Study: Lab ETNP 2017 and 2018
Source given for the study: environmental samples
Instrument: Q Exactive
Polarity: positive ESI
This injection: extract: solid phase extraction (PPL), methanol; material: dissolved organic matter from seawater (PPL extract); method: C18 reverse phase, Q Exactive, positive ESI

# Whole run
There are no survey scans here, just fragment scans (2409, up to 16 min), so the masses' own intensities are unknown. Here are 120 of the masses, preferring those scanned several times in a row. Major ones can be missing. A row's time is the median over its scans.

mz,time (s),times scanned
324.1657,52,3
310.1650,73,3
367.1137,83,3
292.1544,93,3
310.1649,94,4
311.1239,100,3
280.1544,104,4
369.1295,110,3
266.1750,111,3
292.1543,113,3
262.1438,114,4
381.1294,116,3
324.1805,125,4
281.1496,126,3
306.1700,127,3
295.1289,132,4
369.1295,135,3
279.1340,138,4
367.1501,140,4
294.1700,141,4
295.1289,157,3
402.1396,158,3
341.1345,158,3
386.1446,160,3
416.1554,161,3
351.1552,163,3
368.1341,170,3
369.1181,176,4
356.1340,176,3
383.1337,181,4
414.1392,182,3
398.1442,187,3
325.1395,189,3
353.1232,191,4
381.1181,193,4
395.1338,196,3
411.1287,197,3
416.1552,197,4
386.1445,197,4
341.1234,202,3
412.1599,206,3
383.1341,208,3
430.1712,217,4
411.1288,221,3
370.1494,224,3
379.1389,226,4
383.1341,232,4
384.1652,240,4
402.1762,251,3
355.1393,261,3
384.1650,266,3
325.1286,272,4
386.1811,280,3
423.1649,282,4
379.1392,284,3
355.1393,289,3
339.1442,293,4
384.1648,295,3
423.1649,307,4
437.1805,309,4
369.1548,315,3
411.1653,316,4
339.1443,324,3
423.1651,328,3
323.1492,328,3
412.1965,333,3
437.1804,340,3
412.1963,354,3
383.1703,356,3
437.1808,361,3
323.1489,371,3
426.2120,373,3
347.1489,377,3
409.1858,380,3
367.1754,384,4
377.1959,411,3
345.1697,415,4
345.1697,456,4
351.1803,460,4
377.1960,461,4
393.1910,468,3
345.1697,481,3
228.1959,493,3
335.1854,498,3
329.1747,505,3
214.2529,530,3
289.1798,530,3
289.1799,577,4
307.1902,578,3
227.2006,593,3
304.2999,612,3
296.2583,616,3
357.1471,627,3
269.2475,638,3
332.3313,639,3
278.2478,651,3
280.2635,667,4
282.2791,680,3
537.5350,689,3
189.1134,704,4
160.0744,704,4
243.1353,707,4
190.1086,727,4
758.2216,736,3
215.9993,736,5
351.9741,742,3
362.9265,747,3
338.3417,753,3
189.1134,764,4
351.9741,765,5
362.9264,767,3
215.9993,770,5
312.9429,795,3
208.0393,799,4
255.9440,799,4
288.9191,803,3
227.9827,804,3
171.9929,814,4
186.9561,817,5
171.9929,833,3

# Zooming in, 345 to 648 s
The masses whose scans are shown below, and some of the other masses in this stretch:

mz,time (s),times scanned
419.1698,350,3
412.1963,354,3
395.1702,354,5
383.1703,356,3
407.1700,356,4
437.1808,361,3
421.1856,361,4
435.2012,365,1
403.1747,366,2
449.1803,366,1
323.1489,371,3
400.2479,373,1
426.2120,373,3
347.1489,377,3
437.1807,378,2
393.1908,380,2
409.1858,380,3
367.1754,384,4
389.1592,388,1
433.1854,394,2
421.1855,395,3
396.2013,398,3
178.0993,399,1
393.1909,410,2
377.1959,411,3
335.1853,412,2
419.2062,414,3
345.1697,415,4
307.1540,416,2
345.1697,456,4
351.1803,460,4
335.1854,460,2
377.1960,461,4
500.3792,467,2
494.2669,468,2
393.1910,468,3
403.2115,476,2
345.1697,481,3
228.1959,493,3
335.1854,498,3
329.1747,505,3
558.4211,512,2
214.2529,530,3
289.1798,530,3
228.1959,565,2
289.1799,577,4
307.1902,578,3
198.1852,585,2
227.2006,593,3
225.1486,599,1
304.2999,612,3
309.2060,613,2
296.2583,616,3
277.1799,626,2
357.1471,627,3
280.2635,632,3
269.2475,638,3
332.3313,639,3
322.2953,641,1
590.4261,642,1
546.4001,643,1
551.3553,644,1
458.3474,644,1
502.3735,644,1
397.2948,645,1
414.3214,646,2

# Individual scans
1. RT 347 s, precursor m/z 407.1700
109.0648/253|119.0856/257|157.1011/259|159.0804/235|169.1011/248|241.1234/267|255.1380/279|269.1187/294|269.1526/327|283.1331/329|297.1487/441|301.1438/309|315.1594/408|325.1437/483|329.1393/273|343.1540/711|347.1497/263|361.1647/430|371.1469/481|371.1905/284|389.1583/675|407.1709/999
C21H27O8+; most likely C21H26O8 as [M+H]+. No structure assigned. (p = 0.85).
Peak assignments: 109.0648 C7H9O+; 119.0856 C9H11+; 157.1011 C12H13+; 159.0804 C11H11O+; 169.1011 C13H13+; 241.1234 C16H17O2+; 255.1380 C17H19O2+; 283.1331 C18H19O3+; 297.1487 C19H21O3+; 301.1438 C18H21O4+; 315.1594 C19H23O4+ (C2H4O4 lost); 325.1437 C20H21O4+; 329.1393 C19H21O5+ (C2H6O3 lost); 343.1540 C20H23O5+ (CH2O2 + H2O lost); 347.1497 C19H23O6+ (C2H4O2 lost); 361.1647 C20H25O6+ (CH2O2 lost); 407.1709 precursor

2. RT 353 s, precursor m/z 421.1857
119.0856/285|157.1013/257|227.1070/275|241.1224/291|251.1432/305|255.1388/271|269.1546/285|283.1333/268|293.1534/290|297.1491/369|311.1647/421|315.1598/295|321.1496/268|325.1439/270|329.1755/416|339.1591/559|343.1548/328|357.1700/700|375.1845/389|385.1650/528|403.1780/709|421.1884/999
C22H29O8+; most likely C22H28O8 as [M+H]+. No structure assigned. (p = 0.90).
Peak assignments: 119.0856 C9H11+; 157.1013 C12H13+; 227.1070 C15H15O2+; 241.1224 C16H17O2+; 251.1432 C18H19O+; 255.1388 C17H19O2+; 269.1546 C18H21O2+; 283.1333 C18H19O3+; 293.1534 C20H21O2+; 297.1491 C19H21O3+; 311.1647 C20H23O3+; 315.1598 C19H23O4+; 321.1496 C21H21O3+; 325.1439 C20H21O4+; 329.1755 C20H25O4+ (C2H4O4 lost); 339.1591 C21H23O4+; 343.1548 C20H23O5+ (C2H6O3 lost); 357.1700 C21H25O5+ (CH2O2 + H2O lost); 385.1650 C22H25O6+ (2 H2O lost); 421.1884 precursor

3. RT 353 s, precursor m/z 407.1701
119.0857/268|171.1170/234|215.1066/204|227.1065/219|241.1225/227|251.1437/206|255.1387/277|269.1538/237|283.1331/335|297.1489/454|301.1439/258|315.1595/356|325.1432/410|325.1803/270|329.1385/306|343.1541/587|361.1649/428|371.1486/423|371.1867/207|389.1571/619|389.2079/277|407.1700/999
C21H27O8+; most likely C21H26O8 as [M+H]+. No structure assigned. (p = 0.84).
Peak assignments: 119.0857 C9H11+; 171.1170 C13H15+; 215.1066 C14H15O2+; 227.1065 C15H15O2+; 241.1225 C16H17O2+; 251.1437 C18H19O+; 255.1387 C17H19O2+; 269.1538 C18H21O2+; 283.1331 C18H19O3+; 297.1489 C19H21O3+; 301.1439 C18H21O4+; 315.1595 C19H23O4+ (C2H4O4 lost); 325.1432 C20H21O4+; 329.1385 C19H21O5+ (C2H6O3 lost); 343.1541 C20H23O5+ (CH2O2 + H2O lost); 361.1649 C20H25O6+ (CH2O2 lost); 371.1486 C21H23O6+ (2 H2O lost); 407.1700 precursor

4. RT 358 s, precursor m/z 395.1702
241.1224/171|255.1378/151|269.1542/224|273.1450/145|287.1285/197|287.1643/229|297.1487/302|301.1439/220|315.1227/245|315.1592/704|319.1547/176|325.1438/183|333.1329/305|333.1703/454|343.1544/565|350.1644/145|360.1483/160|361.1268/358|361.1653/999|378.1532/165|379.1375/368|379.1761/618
Ion formula probably C20H27O8+. (p = 0.61).
Peak assignments: 241.1224 C16H17O2+; 255.1378 C17H19O2+; 269.1542 C18H21O2+; 287.1285 C17H19O4+; 287.1643 C18H23O3+; 297.1487 C19H21O3+; 301.1439 C18H21O4+ (C2H6O4 lost); 315.1227 C18H19O5+; 315.1592 C19H23O4+ (CH4O4 lost); 319.1547 C18H23O5+ (C2H4O3 lost); 333.1329 C18H21O6+ (C2H6O2 lost); 333.1703 C19H25O5+ (CH2O3 lost)

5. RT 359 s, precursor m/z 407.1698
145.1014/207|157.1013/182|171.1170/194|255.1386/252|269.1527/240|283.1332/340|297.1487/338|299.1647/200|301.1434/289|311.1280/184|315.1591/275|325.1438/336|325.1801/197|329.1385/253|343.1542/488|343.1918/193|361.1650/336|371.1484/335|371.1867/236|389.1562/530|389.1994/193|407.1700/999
C21H27O8+; most likely C21H26O8 as [M+H]+. No structure assigned. (p = 0.85).
Peak assignments: 145.1014 C11H13+; 157.1013 C12H13+; 171.1170 C13H15+; 255.1386 C17H19O2+; 283.1332 C18H19O3+; 297.1487 C19H21O3+; 299.1647 C19H23O3+; 301.1434 C18H21O4+; 311.1280 C19H19O4+; 315.1591 C19H23O4+ (C2H4O4 lost); 325.1438 C20H21O4+; 329.1385 C19H21O5+ (C2H6O3 lost); 343.1542 C20H23O5+ (CH2O2 + H2O lost); 361.1650 C20H25O6+ (CH2O2 lost); 371.1484 C21H23O6+ (2 H2O lost); 407.1700 precursor

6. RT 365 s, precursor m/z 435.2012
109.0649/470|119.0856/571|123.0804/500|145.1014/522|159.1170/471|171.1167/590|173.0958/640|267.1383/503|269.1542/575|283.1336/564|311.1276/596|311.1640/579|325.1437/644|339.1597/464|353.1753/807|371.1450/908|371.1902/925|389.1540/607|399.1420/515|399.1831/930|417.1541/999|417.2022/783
C23H31O8+; most likely C23H30O8 as [M+H]+. No structure assigned. A better scan would help confirm this. (p = 0.79).
Peak assignments: 109.0649 C7H9O+; 119.0856 C9H11+; 123.0804 C8H11O+; 145.1014 C11H13+; 159.1170 C12H15+; 171.1167 C13H15+; 173.0958 C12H13O+; 267.1383 C18H19O2+; 269.1542 C18H21O2+; 283.1336 C18H19O3+; 311.1640 C20H23O3+; 325.1437 C20H21O4+; 339.1597 C21H23O4+; 353.1753 C22H25O4+

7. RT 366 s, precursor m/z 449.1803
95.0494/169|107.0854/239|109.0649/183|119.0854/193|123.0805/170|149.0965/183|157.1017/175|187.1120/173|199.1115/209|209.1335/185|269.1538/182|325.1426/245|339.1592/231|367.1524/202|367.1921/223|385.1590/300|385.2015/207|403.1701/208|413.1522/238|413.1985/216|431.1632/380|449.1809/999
Ion formula probably C23H29O9+. (p = 0.59).
Peak assignments: 95.0494 C6H7O+; 107.0854 C8H11+; 109.0649 C7H9O+; 119.0854 C9H11+; 123.0805 C8H11O+; 149.0965 C10H13O+; 157.1017 C12H13+; 187.1120 C13H15O+; 199.1115 C14H15O+; 209.1335 C16H17+; 269.1538 C18H21O2+; 325.1426 C20H21O4+; 339.1592 C21H23O4+; 449.1809 precursor

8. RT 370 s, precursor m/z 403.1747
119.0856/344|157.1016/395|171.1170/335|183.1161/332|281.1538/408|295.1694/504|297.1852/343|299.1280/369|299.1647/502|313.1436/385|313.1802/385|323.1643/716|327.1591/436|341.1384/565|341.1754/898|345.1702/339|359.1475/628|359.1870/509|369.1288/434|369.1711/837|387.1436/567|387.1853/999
Likely metal adduct ion. (p = 0.76)

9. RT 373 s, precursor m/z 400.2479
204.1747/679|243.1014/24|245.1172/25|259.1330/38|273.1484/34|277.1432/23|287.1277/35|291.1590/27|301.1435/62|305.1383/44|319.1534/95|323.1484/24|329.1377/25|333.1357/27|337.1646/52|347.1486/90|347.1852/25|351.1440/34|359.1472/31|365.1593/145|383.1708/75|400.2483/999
Tentative formulas, best first: C24H34NO4+ 0.17.

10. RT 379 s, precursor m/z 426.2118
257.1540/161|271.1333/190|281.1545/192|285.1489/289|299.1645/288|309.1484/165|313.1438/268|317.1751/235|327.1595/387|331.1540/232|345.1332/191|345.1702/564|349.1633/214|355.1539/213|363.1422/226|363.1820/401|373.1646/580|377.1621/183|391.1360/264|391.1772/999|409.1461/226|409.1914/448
C21H32NO8+; most likely C21H28O8 as [M+NH4]+. No structure assigned. (p = 0.96).
Peak assignments: 257.1540 C17H21O2+; 281.1545 C19H21O2+; 285.1489 C18H21O3+; 299.1645 C19H23O3+; 309.1484 C20H21O3+; 313.1438 C19H21O4+; 317.1751 C19H25O4+; 327.1595 C20H23O4+; 331.1540 C19H23O5+; 345.1332 C19H21O6+; 345.1702 C20H25O5+; 355.1539 C21H23O5+; 373.1646 C21H25O6+ (2 H2O + NH3 lost)

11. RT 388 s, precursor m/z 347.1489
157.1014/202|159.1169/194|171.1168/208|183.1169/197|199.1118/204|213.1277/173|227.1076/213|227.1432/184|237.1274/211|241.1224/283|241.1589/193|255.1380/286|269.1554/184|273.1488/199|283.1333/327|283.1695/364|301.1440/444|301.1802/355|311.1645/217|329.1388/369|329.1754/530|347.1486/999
C19H23O6+; most likely C19H22O6 as [M+H]+. No structure assigned. (p = 0.77).
Peak assignments: 157.1014 C12H13+; 159.1169 C12H15+; 171.1168 C13H15+; 183.1169 C14H15+; 199.1118 C14H15O+; 213.1277 C15H17O+; 227.1076 C15H15O2+; 227.1432 C16H19O+; 237.1274 C17H17O+; 241.1224 C16H17O2+; 241.1589 C17H21O+; 255.1380 C17H19O2+ (C2H4O4 lost); 273.1488 C17H21O3+ (C2H2O3 lost); 283.1333 C18H19O3+ (CH2O2 + H2O lost); 301.1440 C18H21O4+ (CH2O2 lost); 329.1388 C19H21O5+ (H2O lost); 347.1486 precursor
Chance of each structure for C19H22O6 [M+H]+: Gibberellic acid, C=C1CC23CC1(O)CCC2C12C=CC(O)C(C)(C(=O)O1)C2C3C(=O)O: 17%; Ponalactone A, CC(C)C1OC(=O)C=C2C1=CC1OC(=O)C3(C)C(O)C4OC4C2(C)C13: 6%; something else: 77%

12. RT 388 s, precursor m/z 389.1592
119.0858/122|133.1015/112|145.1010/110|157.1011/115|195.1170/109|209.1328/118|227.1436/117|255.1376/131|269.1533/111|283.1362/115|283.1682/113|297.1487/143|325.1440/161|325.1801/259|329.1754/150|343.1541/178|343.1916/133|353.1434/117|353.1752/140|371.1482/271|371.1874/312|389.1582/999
Ion formula C21H25O7+; adduct and structure open. Possibly formed in the source. (p = 0.95).
Peak assignments: 119.0858 C9H11+; 133.1015 C10H13+; 145.1010 C11H13+; 157.1011 C12H13+; 195.1170 C15H15+; 209.1328 C16H17+; 227.1436 C16H19O+; 255.1376 C17H19O2+; 269.1533 C18H21O2+; 297.1487 C19H21O3+ (C2H4O4 lost); 325.1440 C20H21O4+ (CH2O2 + H2O lost); 343.1541 C20H23O5+ (CH2O2 lost); 371.1482 C21H23O6+ (H2O lost); 389.1582 precursor

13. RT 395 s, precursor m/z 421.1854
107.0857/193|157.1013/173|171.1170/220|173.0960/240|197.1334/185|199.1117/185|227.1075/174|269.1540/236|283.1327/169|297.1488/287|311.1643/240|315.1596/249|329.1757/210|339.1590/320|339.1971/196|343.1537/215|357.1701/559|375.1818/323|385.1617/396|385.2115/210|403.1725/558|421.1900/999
Losses from the precursor: CH2O2 + H2O to 357.1701. Small ions: 171.1170 C13H15+, 157.1013 C12H13+, 107.0857 C8H11+.

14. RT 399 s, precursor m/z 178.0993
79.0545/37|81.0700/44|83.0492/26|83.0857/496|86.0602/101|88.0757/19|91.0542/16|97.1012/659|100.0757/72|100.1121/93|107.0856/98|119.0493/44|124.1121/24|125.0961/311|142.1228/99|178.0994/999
[M+H]+ of C8H16ClNO; best candidate, uncertain: 8-chlorooctanamide, NC(=O)CCCCCCCCl. (p = 0.64). Class: Fatty Acyls.
Peak assignments: 79.0545 C6H7+; 81.0700 C6H9+; 83.0492 C5H7O+; 83.0857 C6H11+ (C2H6ClNO lost); 86.0602 C4H8NO+ (C4H9Cl lost); 97.1012 C7H13+ (CH4ClNO lost); 100.0757 C5H10NO+ (C3H7Cl lost); 100.1121 C6H14N+ (C2H3ClO lost); 142.1228 C8H16NO+ (HCl lost); 178.0994 precursor
Chance of each structure for C8H16ClNO [M+H]+: 8-chlorooctanamide, NC(=O)CCCCCCCCl: 64%; something else: 36%

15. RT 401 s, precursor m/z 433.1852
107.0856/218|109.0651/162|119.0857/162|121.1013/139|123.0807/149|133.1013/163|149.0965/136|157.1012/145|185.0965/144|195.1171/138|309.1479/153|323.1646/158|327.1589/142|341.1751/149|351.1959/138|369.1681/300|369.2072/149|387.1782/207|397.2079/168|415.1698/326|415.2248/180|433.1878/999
C23H29O8+; most likely C23H28O8 as [M+H]+. No structure assigned. (p = 0.72).
Peak assignments: 107.0856 C8H11+; 109.0651 C7H9O+; 119.0857 C9H11+; 121.1013 C9H13+; 123.0807 C8H11O+; 133.1013 C10H13+; 149.0965 C10H13O+; 157.1012 C12H13+; 185.0965 C13H13O+; 195.1171 C15H15+; 309.1479 C20H21O3+; 323.1646 C21H23O3+; 327.1589 C20H23O4+; 341.1751 C21H25O4+ (C2H4O4 lost); 433.1878 precursor

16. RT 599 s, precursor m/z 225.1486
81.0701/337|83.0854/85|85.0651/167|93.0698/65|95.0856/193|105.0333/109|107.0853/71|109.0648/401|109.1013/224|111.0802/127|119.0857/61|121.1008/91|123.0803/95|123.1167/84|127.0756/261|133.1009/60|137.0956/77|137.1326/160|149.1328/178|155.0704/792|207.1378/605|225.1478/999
Ion formula C13H21O3+; adduct and structure open. (p = 1.00).
Peak assignments: 81.0701 C6H9+; 83.0854 C6H11+; 85.0651 C5H9O+; 93.0698 C7H9+; 95.0856 C7H11+; 105.0333 C7H5O+; 107.0853 C8H11+; 109.0648 C7H9O+; 109.1013 C8H13+; 111.0802 C7H11O+; 119.0857 C9H11+; 121.1008 C9H13+; 123.0803 C8H11O+; 123.1167 C9H15+; 127.0756 C7H11O2+ (C6H10O lost); 133.1009 C10H13+ (C3H8O3 lost); 137.0956 C9H13O+ (C4H8O2 lost); 137.1326 C10H17+ (C3H4O3 lost); 149.1328 C11H17+ (C2H4O3 lost); 155.0704 C8H11O3+ (C5H10 lost); 207.1378 C13H19O2+ (H2O lost); 225.1478 precursor

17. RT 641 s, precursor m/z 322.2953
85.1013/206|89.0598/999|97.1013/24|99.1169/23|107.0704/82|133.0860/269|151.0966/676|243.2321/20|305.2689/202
[M+NH4]+ of C17H36O4; a weak lead is 2-[2-(2-undecoxyethoxy)ethoxy]ethanol, CCCCCCCCCCCOCCOCCOCCO or something close to it. (p = 0.69).
Peak assignments: 85.1013 C6H13+; 107.0704 C4H11O3+; 151.0966 C6H15O4+; 305.2689 C17H37O4+ (NH3 lost)

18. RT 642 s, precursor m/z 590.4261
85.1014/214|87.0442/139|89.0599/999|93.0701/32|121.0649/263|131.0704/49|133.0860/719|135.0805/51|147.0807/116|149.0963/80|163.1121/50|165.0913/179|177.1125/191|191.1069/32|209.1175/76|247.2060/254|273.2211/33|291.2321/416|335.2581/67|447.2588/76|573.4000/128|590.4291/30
[M+NH4]+ of C31H56O9; a weak lead is CCCCCCCCCc1ccc(OCCOCCOCCOCCOCCOCCOCCOCCO)cc1 or something close to it. (p = 0.52).
Peak assignments: 85.1014 C6H13+; 87.0442 C4H7O2+; 121.0649 C8H9O+; 131.0704 C6H11O3+; 135.0805 C9H11O+; 147.0807 C10H11O+; 149.0963 C10H13O+; 163.1121 C11H15O+; 165.0913 C10H13O2+; 209.1175 C12H17O3+; 247.2060 C17H27O+; 291.2321 C19H31O2+; 447.2588 C22H39O9+; 573.4000 C31H57O9+ (NH3 lost); 590.4291 precursor
Chance of each structure for C31H56O9 [M+NH4]+: CCCCCCCCCc1ccc(OCCOCCOCCOCCOCCOCCOCCOCCO)cc1: 30%; CCCCCCC(C)(C)c1ccc(OCCOCCOCCOCCOCCOCCOCCOCCO)cc1: 20%; something else: 50%

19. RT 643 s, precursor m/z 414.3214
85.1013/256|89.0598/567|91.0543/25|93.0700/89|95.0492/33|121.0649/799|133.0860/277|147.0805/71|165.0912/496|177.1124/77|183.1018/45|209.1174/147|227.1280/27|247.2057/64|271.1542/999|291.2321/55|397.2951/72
C23H44NO5+; most likely C23H40O5 as [M+NH4]+. No structure assigned. (p = 1.00).
Peak assignments: 85.1013 C6H13+; 93.0700 C7H9+; 121.0649 C8H9O+; 147.0805 C10H11O+; 165.0912 C10H13O2+; 183.1018 C10H15O3+; 209.1174 C12H17O3+; 271.1542 C14H23O5+; 397.2951 C23H41O5+ (NH3 lost)

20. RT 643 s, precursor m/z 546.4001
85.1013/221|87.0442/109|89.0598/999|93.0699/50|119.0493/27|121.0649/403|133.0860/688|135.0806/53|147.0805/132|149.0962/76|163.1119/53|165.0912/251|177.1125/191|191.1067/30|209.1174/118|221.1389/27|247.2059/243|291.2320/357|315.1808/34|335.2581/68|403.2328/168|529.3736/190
[M+NH4]+ of C29H52O8; a weak lead is CCCCCCCCCc1ccc(OCCOCCOCCOCCOCCOCCOCCO)cc1 or something close to it. (p = 0.52).
Peak assignments: 85.1013 C6H13+; 87.0442 C4H7O2+; 93.0699 C7H9+; 121.0649 C8H9O+; 135.0806 C9H11O+; 147.0805 C10H11O+; 149.0962 C10H13O+; 163.1119 C11H15O+; 165.0912 C10H13O2+; 209.1174 C12H17O3+; 247.2059 C17H27O+; 291.2320 C19H31O2+; 403.2328 C20H35O8+; 529.3736 C29H53O8+ (NH3 lost)
Chance of each structure for C29H52O8 [M+NH4]+: CCCCCCCCCc1ccc(OCCOCCOCCOCCOCCOCCOCCO)cc1: 22%; CCCCCCC(C)(C)c1ccc(OCCOCCOCCOCCOCCOCCOCCO)cc1: 18%; something else: 60%

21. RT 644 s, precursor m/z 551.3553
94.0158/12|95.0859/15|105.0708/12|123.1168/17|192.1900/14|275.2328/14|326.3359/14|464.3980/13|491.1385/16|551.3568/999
Elutes with scan 20, and the two masses fit one molecule, C29H52O8, as [M+NH4]+ there and [M+Na]+ here. That would make the ion C29H52NaO8+.

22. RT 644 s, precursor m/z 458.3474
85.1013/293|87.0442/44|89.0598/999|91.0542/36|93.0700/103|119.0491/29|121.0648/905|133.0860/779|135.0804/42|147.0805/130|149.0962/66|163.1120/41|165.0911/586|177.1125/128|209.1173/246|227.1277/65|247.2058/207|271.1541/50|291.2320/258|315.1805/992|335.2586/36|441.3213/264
C25H48NO6+; most likely C25H44O6 as [M+NH4]+. No structure assigned. (p = 1.00).
Peak assignments: 85.1013 C6H13+; 87.0442 C4H7O2+; 93.0700 C7H9+; 121.0648 C8H9O+; 135.0804 C9H11O+; 147.0805 C10H11O+; 149.0962 C10H13O+; 163.1120 C11H15O+; 165.0911 C10H13O2+; 209.1173 C12H17O3+; 227.1277 C12H19O4+; 247.2058 C17H27O+; 271.1541 C14H23O5+; 315.1805 C16H27O6+; 441.3213 C25H45O6+ (NH3 lost)
Chance of each structure for C25H44O6 [M+NH4]+: CCCCCCC(C)(C)c1ccc(OCCOCCOCCOCCOCCO)cc1: 28%; CCCCCCCCCc1ccc(OCCOCCOCCOCCOCCO)cc1: 14%; something else: 58%

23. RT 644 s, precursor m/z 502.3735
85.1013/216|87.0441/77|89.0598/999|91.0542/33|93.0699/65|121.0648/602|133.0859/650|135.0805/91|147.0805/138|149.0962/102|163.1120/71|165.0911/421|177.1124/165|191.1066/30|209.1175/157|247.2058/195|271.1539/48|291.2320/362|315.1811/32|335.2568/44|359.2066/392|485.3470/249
C27H52NO7+; most likely C27H48O7 as [M+NH4]+. No structure assigned. (p = 1.00).
Peak assignments: 85.1013 C6H13+; 87.0441 C4H7O2+; 93.0699 C7H9+; 121.0648 C8H9O+; 135.0805 C9H11O+; 147.0805 C10H11O+; 149.0962 C10H13O+; 163.1120 C11H15O+; 165.0911 C10H13O2+; 209.1175 C12H17O3+; 247.2058 C17H27O+; 271.1539 C14H23O5+; 359.2066 C18H31O7+; 485.3470 C27H49O7+ (NH3 lost)
Chance of each structure for C27H48O7 [M+NH4]+: CCCCCCC(C)(C)c1ccc(OCCOCCOCCOCCOCCOCCO)cc1: 21%; CCCCCCCCCc1ccc(OCCOCCOCCOCCOCCOCCO)cc1: 14%; something else: 65%

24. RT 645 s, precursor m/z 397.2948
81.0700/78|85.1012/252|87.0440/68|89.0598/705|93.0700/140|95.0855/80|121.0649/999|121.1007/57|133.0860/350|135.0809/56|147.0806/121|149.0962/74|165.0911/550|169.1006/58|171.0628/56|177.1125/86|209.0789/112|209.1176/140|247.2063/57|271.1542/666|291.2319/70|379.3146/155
Comes out with scan 19, and together they fit one molecule, C23H40O5, as [M+NH4]+ there and [M+H]+ here. That would make the ion C23H41O5+.
Peak assignments: 81.0700 C6H9+; 85.1012 C6H13+; 87.0440 C4H7O2+; 93.0700 C7H9+; 95.0855 C7H11+; 121.0649 C8H9O+; 121.1007 C9H13+; 135.0809 C9H11O+; 147.0806 C10H11O+; 149.0962 C10H13O+; 165.0911 C10H13O2+; 169.1006 C13H13+; 209.1176 C12H17O3+; 247.2063 C17H27O+; 271.1542 C14H23O5+; 291.2319 C19H31O2+
Chance of each structure for C23H40O5 [M+H]+: CCCCCCC(C)(C)c1ccc(OCCOCCOCCOCCO)cc1: 25%; nonoxynol 4, CCCCCCCCCc1ccc(OCCOCCOCCOCCO)cc1: 19%; something else: 56%

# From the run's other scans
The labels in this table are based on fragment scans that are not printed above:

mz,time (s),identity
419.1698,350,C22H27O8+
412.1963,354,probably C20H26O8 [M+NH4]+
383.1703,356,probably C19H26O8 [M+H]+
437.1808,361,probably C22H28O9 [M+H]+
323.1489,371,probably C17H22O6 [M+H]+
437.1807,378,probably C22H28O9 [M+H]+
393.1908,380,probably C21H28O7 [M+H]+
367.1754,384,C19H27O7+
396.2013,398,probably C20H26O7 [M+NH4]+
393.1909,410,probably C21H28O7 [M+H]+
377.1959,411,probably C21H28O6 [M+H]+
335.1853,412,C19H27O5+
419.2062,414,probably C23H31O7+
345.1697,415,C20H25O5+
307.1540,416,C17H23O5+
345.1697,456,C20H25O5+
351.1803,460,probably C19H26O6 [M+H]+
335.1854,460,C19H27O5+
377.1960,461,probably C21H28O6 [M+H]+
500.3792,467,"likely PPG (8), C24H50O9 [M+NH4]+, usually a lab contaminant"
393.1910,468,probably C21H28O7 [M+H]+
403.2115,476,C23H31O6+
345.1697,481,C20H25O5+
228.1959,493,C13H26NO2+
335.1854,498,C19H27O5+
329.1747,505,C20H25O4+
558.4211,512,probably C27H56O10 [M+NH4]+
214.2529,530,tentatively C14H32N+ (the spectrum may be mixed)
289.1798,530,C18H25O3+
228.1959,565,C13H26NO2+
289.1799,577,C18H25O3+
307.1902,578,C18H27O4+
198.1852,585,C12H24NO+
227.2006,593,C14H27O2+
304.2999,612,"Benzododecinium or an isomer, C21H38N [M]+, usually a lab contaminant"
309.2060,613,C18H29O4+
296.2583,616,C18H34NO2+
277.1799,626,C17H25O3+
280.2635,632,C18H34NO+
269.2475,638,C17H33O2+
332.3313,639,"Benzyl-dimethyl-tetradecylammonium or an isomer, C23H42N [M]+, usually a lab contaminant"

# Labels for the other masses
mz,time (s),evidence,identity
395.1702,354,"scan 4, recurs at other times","tentatively C20H27O8+ (perhaps background, or a peak's tail)"
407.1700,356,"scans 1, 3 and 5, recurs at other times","probably C21H26O8 [M+H]+ (perhaps background, or a peak's tail)"
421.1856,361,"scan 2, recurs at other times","probably C22H28O8 [M+H]+ (perhaps background, or a peak's tail)"
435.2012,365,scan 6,probably C23H30O8 [M+H]+
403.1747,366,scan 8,probably a metal adduct ion
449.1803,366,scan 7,tentatively C23H29O9+
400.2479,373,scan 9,unknown
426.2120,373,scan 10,probably C21H28O8 [M+NH4]+
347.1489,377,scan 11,probably C19H22O6 [M+H]+
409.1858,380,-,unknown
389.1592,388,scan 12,probably C21H25O7+
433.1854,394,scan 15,probably C23H28O8 [M+H]+
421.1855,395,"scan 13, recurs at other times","unknown (perhaps background, or a peak's tail)"
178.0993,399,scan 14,"tentatively 8-chlorooctanamide, C8H16ClNO [M+H]+"
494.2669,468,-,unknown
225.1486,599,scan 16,C13H21O3+
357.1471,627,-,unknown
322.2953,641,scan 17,"tentatively 2-[2-(2-undecoxyethoxy)ethoxy]ethanol or an isomer, C17H36O4 [M+NH4]+, usually a lab contaminant"
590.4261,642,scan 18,"tentatively CCCCCCCCCc1ccc(OCCOCCOCCOCCOCCOCCOCCOCCO)cc1 or an isomer, C31H56O9 [M+NH4]+, usually a lab contaminant"
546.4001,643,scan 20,"tentatively CCCCCCCCCc1ccc(OCCOCCOCCOCCOCCOCCOCCO)cc1 or an isomer, C29H52O8 [M+NH4]+, usually a lab contaminant"
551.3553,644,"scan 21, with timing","probably [M+Na]+ of the molecule that gives 546.4001 (tentatively CCCCCCCCCc1ccc(OCCOCCOCCOCCOCCOCCOCCO)cc1 or an isomer), usually a lab contaminant"
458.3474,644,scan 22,"probably C25H44O6 [M+NH4]+, in a PEG-type series, so probably a contaminant"
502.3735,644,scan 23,"probably C27H48O7 [M+NH4]+, in a PEG-type series, so probably a contaminant"
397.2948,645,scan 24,probably C23H40O5 [M+H]+
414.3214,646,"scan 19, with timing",probably [M+NH4]+ of the molecule that gives 397.2948 (C23H40O5)

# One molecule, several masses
- At 643 s, 2 masses probably come from one molecule, tentatively CCCCCCCCCc1ccc(OCCOCCOCCOCCOCCOCCOCCO)cc1 or an isomer (C29H52O8), usually a lab contaminant: 546.4001 [M+NH4]+ and 551.3553 [M+Na]+.
- At 645 s, 2 masses probably come from one molecule, C23H40O5: 397.2948 [M+H]+ and 414.3214 [M+NH4]+.